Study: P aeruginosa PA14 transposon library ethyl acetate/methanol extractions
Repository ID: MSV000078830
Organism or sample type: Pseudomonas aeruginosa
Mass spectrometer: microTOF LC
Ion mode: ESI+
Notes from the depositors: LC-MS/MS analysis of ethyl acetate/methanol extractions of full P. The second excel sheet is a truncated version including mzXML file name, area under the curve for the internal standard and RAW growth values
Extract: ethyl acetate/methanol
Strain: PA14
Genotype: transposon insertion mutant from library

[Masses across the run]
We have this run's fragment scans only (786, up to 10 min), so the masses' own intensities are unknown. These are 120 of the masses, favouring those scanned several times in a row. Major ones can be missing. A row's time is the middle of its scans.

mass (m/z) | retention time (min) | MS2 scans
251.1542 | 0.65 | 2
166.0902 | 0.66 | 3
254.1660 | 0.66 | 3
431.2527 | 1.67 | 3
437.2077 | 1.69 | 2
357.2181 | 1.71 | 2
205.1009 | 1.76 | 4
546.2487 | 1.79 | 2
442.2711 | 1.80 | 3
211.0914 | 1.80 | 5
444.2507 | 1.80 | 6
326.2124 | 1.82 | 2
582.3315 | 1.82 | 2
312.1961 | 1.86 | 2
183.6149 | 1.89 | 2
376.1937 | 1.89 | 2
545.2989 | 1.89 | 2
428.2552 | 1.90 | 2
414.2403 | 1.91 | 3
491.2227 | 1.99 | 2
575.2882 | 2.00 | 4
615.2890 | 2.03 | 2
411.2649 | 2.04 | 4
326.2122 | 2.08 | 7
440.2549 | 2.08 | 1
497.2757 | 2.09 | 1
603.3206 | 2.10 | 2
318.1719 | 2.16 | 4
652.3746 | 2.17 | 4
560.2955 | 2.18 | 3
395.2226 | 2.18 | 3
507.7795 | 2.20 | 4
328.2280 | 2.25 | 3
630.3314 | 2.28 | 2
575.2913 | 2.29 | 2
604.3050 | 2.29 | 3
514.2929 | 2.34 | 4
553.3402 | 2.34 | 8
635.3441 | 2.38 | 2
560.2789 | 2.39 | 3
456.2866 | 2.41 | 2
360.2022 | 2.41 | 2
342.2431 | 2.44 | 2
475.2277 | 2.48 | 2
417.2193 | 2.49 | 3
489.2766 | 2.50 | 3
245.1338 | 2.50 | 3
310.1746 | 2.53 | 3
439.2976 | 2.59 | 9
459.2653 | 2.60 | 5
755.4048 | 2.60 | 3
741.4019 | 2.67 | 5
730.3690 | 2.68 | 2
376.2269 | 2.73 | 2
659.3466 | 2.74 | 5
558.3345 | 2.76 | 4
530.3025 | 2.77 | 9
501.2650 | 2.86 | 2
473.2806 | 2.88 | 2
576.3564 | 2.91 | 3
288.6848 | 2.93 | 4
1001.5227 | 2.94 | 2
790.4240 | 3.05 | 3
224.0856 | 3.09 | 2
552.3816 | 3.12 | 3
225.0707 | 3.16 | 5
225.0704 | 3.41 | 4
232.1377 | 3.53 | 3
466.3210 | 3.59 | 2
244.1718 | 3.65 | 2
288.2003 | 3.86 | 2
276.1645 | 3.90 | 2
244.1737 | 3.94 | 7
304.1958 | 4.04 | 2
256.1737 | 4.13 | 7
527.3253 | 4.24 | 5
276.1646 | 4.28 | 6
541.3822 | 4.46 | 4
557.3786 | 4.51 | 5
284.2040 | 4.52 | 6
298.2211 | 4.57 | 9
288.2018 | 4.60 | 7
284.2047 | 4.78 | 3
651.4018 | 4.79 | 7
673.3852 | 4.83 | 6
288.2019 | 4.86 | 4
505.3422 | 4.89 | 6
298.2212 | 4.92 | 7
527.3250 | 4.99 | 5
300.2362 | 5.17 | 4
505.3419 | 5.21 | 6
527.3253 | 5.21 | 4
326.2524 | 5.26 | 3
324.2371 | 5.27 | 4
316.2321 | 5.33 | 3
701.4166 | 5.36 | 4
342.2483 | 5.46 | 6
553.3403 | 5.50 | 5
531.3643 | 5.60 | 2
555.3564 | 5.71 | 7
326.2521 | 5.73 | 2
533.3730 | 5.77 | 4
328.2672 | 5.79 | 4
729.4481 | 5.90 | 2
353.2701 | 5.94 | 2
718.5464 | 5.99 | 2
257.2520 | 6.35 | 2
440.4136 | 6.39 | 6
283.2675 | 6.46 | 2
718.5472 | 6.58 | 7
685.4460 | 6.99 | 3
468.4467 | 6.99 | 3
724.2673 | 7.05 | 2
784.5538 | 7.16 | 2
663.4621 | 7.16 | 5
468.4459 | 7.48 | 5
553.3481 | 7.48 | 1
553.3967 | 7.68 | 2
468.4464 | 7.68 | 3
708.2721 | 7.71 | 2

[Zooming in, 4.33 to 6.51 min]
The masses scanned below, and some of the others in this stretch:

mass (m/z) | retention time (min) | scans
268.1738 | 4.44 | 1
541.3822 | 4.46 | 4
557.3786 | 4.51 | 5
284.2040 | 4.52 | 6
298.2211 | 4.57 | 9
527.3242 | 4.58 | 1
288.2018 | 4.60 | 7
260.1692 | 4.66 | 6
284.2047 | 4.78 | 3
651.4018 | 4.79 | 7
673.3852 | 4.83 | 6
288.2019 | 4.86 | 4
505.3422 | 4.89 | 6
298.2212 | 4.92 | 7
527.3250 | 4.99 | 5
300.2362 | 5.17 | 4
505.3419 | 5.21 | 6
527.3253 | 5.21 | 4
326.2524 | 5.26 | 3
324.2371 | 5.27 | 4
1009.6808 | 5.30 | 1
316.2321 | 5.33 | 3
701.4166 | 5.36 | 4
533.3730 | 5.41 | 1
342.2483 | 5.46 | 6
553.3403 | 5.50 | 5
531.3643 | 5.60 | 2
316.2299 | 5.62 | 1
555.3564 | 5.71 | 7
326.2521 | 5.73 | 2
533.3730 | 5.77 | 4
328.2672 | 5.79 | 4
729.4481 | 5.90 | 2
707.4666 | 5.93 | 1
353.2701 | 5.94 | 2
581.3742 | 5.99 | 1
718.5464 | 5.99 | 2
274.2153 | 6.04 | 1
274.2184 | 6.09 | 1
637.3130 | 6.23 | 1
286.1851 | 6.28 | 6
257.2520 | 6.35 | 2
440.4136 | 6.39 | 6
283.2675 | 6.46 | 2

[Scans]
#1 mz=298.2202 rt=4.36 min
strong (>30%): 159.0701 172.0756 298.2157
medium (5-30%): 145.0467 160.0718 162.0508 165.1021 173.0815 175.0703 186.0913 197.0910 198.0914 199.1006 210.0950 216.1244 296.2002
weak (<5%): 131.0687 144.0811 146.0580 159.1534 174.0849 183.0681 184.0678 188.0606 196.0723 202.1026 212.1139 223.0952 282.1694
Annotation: Best ion formula, uncertain: C20H28NO+. This scan alone may not settle the call.

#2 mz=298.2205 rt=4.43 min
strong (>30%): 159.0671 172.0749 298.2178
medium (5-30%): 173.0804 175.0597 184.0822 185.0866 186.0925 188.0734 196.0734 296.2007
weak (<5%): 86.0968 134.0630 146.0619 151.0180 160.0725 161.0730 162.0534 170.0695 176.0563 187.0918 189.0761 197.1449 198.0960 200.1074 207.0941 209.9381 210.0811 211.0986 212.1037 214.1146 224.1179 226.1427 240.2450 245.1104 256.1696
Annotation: C20H28NO+; most likely C20H27NO as [M+H]+. No structure assigned. This scan alone may not settle the call. (p = 0.72).
Peak assignments:
298.2178 C20H28NO+ precursor
256.1696 C17H22NO+ (loss of C3H6)
200.1074 C13H14NO+ (loss of C7H14)
186.0925 C12H12NO+
172.0749 C11H10NO+
86.0968 C5H12N+
Possible structures for C20H27NO [M+H]+ (probability):
7% 2-[(Z)-undec-4-enyl]-1H-quinolin-4-one, CCCCCCC=CCCCc1cc(=O)c2ccccc2[nH]1
6% 2-undec-3-enyl-1H-quinolin-4-one, CCCCCCCC=CCCc1cc(=O)c2ccccc2[nH]1
3% 2-[(Z)-dec-3-enyl]-1-methylquinolin-4-one, CCCCCCC=CCCc1cc(=O)c2ccccc2n1C
84% other

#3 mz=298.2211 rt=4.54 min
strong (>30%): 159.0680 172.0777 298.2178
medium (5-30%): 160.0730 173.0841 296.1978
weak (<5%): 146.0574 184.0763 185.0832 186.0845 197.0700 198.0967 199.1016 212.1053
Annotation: Tentatively CCCCCCCCC=CCc1cc(=O)c2ccccc2[nH]1 or a related isomer (C20H27NO, [M+H]+). (p = 0.51). Likely class: Quinolines and derivatives.
Peak assignments:
298.2178 C20H28NO+ precursor
212.1053 C14H14NO+ (loss of C6H14)
184.0763 C12H10NO+
172.0777 C11H10NO+

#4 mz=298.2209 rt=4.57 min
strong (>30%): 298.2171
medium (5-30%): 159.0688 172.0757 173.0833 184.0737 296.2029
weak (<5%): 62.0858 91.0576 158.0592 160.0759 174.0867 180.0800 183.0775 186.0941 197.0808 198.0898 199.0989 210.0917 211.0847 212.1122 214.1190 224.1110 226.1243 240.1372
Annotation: Tentatively CCCCCCCCC=CCc1cc(=O)c2ccccc2[nH]1 or a related isomer (C20H27NO, [M+H]+). (p = 0.51).
Peak assignments:
298.2171 C20H28NO+ precursor
240.1372 C16H18NO+ (loss of C4H10)
226.1243 C15H16NO+ (loss of C5H12)
198.0898 C13H12NO+
172.0757 C11H10NO+
160.0759 C10H10NO+
158.0592 C10H8NO+

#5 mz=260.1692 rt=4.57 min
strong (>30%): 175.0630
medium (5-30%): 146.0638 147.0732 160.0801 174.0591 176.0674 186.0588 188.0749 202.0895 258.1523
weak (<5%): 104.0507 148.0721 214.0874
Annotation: Probably not a sample metabolite as such: calcium adduct ion, CaC15H26N+. This scan alone may not settle the call. (p = 0.70)

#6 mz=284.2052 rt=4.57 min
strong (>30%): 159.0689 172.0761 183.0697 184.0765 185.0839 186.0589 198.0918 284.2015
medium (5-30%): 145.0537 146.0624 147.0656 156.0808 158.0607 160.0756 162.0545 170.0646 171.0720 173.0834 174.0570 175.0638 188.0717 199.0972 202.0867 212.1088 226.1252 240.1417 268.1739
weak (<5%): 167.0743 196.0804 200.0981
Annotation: Probably not a sample metabolite as such: calcium adduct ion, CaC15H32O2+. This scan alone may not settle the call. (p = 0.72)

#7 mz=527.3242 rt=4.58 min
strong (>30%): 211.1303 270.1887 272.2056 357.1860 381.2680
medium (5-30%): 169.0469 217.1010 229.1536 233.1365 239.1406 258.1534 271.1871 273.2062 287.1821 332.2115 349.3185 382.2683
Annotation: Best ion formula, uncertain: C26H48NaO9+. This scan alone may not settle the call.

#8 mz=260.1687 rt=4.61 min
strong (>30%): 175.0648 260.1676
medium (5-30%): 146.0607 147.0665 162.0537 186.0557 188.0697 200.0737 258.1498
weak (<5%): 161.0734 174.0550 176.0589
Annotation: [M+H]+ of C16H21NO2; best candidate, uncertain: 2-heptyl-3-hydroxy-4(1H)-Quinolone, CCCCCCCc1nc2ccccc2c(O)c1O. (p = 0.51).
Peak assignments:
188.0697 C11H10NO2+ (loss of C5H12)
174.0550 C10H8NO2+ (loss of C6H14)
162.0537 C9H8NO2+ (loss of C7H14)
146.0607 C9H8NO+
Possible structures for C16H21NO2 [M+H]+ (probability):
51% 2-heptyl-3-hydroxy-4(1H)-Quinolone, CCCCCCCc1nc2ccccc2c(O)c1O
49% other

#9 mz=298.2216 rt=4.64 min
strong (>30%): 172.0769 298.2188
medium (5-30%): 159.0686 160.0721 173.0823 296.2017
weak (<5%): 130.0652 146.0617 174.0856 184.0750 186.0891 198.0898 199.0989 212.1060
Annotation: Tentatively CCCCCCCCC=CCc1cc(=O)c2ccccc2[nH]1 or a related isomer (C20H27NO, [M+H]+). (p = 0.51). Likely class: Quinolines and derivatives.
Peak assignments:
298.2188 C20H28NO+ precursor
212.1060 C14H14NO+ (loss of C6H14)
198.0898 C13H12NO+
186.0891 C12H12NO+
184.0750 C12H10NO+
172.0769 C11H10NO+
146.0617 C9H8NO+
130.0652 C9H8N+

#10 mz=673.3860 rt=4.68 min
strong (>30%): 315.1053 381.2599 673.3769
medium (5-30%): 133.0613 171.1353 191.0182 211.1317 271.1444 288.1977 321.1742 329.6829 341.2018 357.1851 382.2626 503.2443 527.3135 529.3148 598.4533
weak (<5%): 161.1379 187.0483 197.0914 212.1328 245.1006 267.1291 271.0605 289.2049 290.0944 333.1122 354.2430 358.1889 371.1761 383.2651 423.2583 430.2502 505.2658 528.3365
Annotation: Tentatively Rha-Rha-C10-C10, CCCCCCCC(CC(=O)O)OC(=O)CC(CCCCCCC)OC1OC(C)C(O)C(O)C1OC1OC(C)C(O)C(O)C1O or a related isomer (C32H58O13, [M+Na]+). (p = 0.59). Likely class: Fatty Acyls. This scan alone may not settle the call.
Peak assignments:
673.3769 C32H58NaO13+ precursor
527.3135 C26H48NaO9+
423.2583 C20H39O9+
133.0613 C7H10NaO+

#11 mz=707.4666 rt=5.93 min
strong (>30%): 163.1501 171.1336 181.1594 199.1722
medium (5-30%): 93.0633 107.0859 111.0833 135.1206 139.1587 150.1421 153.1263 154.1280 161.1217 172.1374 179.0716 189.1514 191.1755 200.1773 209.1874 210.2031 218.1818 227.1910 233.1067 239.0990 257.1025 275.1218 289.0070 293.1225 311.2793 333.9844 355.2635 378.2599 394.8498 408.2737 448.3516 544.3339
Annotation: Best ion formula, uncertain: C36H67O13+. This scan alone may not settle the call. Some main peaks are unassigned, so the spectrum may be mixed.

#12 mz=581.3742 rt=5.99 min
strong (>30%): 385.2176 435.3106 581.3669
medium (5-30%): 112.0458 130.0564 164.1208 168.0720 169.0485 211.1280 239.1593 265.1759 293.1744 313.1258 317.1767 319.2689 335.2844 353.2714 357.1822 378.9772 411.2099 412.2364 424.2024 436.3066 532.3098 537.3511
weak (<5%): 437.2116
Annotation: C30H54NaO9+; most likely C30H54O9 as [M+Na]+. No structure assigned. This scan alone may not settle the call. (p = 0.71).
Peak assignments:
581.3669 C30H54NaO9+ precursor
437.2116 C21H34NaO8+
353.2714 C21H37O4+
317.1767 C19H25O4+
265.1759 C14H26NaO3+
239.1593 C12H24NaO3+
211.1280 C10H20NaO3+
Possible structures for C30H54O9 [M+Na]+ (probability):
8% CCCCCCCC=CC(CC(=O)O)OC(=O)CC(CCCCCCCCC)OC1OC(C)C(O)C(O)C1O (in silico)
3% CCCCCCC=CCCCC(CC(=O)OC(CCCCCCC)CC(=O)O)OC1OC(C)C(O)C(O)C1O
89% other

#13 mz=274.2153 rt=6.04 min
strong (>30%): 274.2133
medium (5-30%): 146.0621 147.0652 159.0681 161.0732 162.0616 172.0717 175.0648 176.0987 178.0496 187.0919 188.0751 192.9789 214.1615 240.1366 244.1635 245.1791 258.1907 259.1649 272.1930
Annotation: Best ion formula, uncertain: C18H28NO+. This scan alone may not settle the call.

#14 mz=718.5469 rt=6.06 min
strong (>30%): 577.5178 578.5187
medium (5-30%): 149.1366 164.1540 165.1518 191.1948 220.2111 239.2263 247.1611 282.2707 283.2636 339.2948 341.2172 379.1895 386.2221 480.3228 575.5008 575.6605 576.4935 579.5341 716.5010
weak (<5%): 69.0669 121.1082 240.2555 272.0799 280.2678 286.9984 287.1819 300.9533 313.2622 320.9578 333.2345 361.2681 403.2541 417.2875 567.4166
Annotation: Best ion formula, uncertain: C39H77NO8P+. (p = 0.89). Likely class: Glycerophospholipids. This scan alone may not settle the call.
Peak assignments:
579.5341 C37H71O4+
577.5178 C37H69O4+
283.2636 C18H35O2+

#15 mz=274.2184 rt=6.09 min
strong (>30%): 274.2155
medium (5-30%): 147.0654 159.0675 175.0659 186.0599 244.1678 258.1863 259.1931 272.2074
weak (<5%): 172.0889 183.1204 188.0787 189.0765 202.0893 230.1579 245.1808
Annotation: Best ion formula, uncertain: C18H28NO+. This scan alone may not settle the call.

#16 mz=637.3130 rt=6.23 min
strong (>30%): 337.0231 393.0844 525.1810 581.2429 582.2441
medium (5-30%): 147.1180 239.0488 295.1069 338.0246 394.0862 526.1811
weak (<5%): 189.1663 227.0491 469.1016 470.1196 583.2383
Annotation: Best ion formula, uncertain: C33H51O8P2+. (p = 0.58).
Peak assignments:
581.2429 C29H43O8P2+ (loss of C4H8)
525.1810 C25H35O8P2+
393.0844 C15H23O8P2+
147.1180 C11H15+
Possible structures for C33H50O8P2 [M+H]+ (probability):
47% CC(C)(C)c1ccc(OP2(=O)OCC3(CO2)COP(=O)(Oc2ccc(C(C)(C)C)cc2C(C)(C)C)OC3)c(C(C)(C)C)c1
53% other

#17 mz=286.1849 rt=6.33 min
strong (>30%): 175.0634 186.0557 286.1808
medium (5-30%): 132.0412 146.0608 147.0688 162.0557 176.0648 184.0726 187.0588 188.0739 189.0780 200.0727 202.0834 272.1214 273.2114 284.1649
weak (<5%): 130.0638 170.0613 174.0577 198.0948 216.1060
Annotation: Probably not a sample metabolite as such: calcium adduct ion, CaC15H29NNa+. (p = 0.79)

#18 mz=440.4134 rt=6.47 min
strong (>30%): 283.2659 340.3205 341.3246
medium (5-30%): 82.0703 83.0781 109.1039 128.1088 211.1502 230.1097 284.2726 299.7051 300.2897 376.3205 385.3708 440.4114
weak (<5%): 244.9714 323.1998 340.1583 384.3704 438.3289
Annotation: C27H54NO3+; most likely C27H53NO3 as [M+H]+. No structure assigned. (p = 0.85).
Peak assignments:
440.4114 C27H54NO3+ precursor
340.3205 C21H42NO2+
300.2897 C18H38NO2+
283.2659 C18H35O2+
128.1088 C7H14NO+
Possible structures for C27H53NO3 [M+H]+ (probability):
22% CCCCCCCCCCCCCCCC(=O)OCCN1C(C)(C)CC(O)CC1(C)C (in silico)
78% other

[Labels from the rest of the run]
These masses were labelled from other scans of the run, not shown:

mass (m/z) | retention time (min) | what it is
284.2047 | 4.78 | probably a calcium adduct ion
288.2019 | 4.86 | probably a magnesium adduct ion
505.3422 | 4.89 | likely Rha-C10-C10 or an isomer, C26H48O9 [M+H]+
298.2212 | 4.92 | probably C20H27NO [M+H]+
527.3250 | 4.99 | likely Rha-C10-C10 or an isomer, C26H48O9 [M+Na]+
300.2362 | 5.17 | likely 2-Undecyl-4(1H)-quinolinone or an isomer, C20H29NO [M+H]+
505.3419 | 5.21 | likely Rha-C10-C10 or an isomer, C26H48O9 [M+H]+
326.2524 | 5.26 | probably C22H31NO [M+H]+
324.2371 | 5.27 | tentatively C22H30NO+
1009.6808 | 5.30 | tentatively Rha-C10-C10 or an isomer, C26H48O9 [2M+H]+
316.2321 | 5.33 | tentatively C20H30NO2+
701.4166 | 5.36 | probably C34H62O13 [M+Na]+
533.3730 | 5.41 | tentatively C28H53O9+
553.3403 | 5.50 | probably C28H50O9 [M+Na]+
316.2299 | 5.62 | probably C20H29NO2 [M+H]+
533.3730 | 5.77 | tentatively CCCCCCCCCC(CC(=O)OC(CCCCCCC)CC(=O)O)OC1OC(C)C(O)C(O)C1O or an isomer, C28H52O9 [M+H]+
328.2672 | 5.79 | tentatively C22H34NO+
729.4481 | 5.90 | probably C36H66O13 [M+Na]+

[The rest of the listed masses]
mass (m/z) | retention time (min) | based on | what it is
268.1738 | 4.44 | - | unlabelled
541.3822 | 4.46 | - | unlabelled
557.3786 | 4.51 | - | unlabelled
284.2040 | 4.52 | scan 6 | probably a calcium adduct ion
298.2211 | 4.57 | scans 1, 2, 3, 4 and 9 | tentatively CCCCCCCCC=CCc1cc(=O)c2ccccc2[nH]1 or an isomer, C20H27NO [M+H]+
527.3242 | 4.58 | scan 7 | tentatively C26H48NaO9+
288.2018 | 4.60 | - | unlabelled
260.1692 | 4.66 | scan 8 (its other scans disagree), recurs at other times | tentatively 2-heptyl-3-hydroxy-4(1H)-Quinolone, C16H21NO2 [M+H]+ (perhaps background, or a peak's tail)
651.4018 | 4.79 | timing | probably [M+H]+ of the molecule that gives 673.3852 (tentatively Rha-Rha-C10-C10 or an isomer)
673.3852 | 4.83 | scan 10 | tentatively Rha-Rha-C10-C10 or an isomer, C32H58O13 [M+Na]+
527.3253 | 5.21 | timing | probably [M+Na]+ of the molecule that gives 505.3419 (likely Rha-C10-C10 or an isomer)
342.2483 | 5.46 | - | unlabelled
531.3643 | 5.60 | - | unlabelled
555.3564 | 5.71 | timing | probably [M+Na]+ of the molecule that gives 533.3730 (C28H52O9)
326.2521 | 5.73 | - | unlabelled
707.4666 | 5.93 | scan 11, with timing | probably [M+H]+ of the molecule that gives 729.4481 (C36H66O13)
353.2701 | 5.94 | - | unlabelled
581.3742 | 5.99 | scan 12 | probably C30H54O9 [M+Na]+
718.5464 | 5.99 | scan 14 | tentatively C39H77NO8P+
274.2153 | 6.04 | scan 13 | tentatively C18H28NO+
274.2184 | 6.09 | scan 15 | tentatively C18H28NO+
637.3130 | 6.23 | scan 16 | tentatively C33H51O8P2+
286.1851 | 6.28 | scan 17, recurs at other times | probably a calcium adduct ion (perhaps background, or a peak's tail)
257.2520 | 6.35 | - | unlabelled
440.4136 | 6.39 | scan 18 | probably C27H53NO3 [M+H]+
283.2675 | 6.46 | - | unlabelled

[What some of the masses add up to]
- At 4.83 min, 2 masses probably come from one molecule, tentatively Rha-Rha-C10-C10 or an isomer (C32H58O13): 673.3852 [M+Na]+ and 651.4018 [M+H]+.
- At 5.21 min, 2 masses probably come from one molecule, likely Rha-C10-C10 or an isomer (C26H48O9): 505.3419 [M+H]+ and 527.3253 [M+Na]+.
- At 5.77 min, 2 masses probably come from one molecule, tentatively CCCCCCCCCC(CC(=O)OC(CCCCCCC)CC(=O)O)OC1OC(C)C(O)C(O)C1O or an isomer (C28H52O9): 533.3730 [M+H]+ and 555.3564 [M+Na]+.
- At 5.90 min, 2 masses probably come from one molecule, C36H66O13: 729.4481 [M+Na]+ and 707.4666 [M+H]+.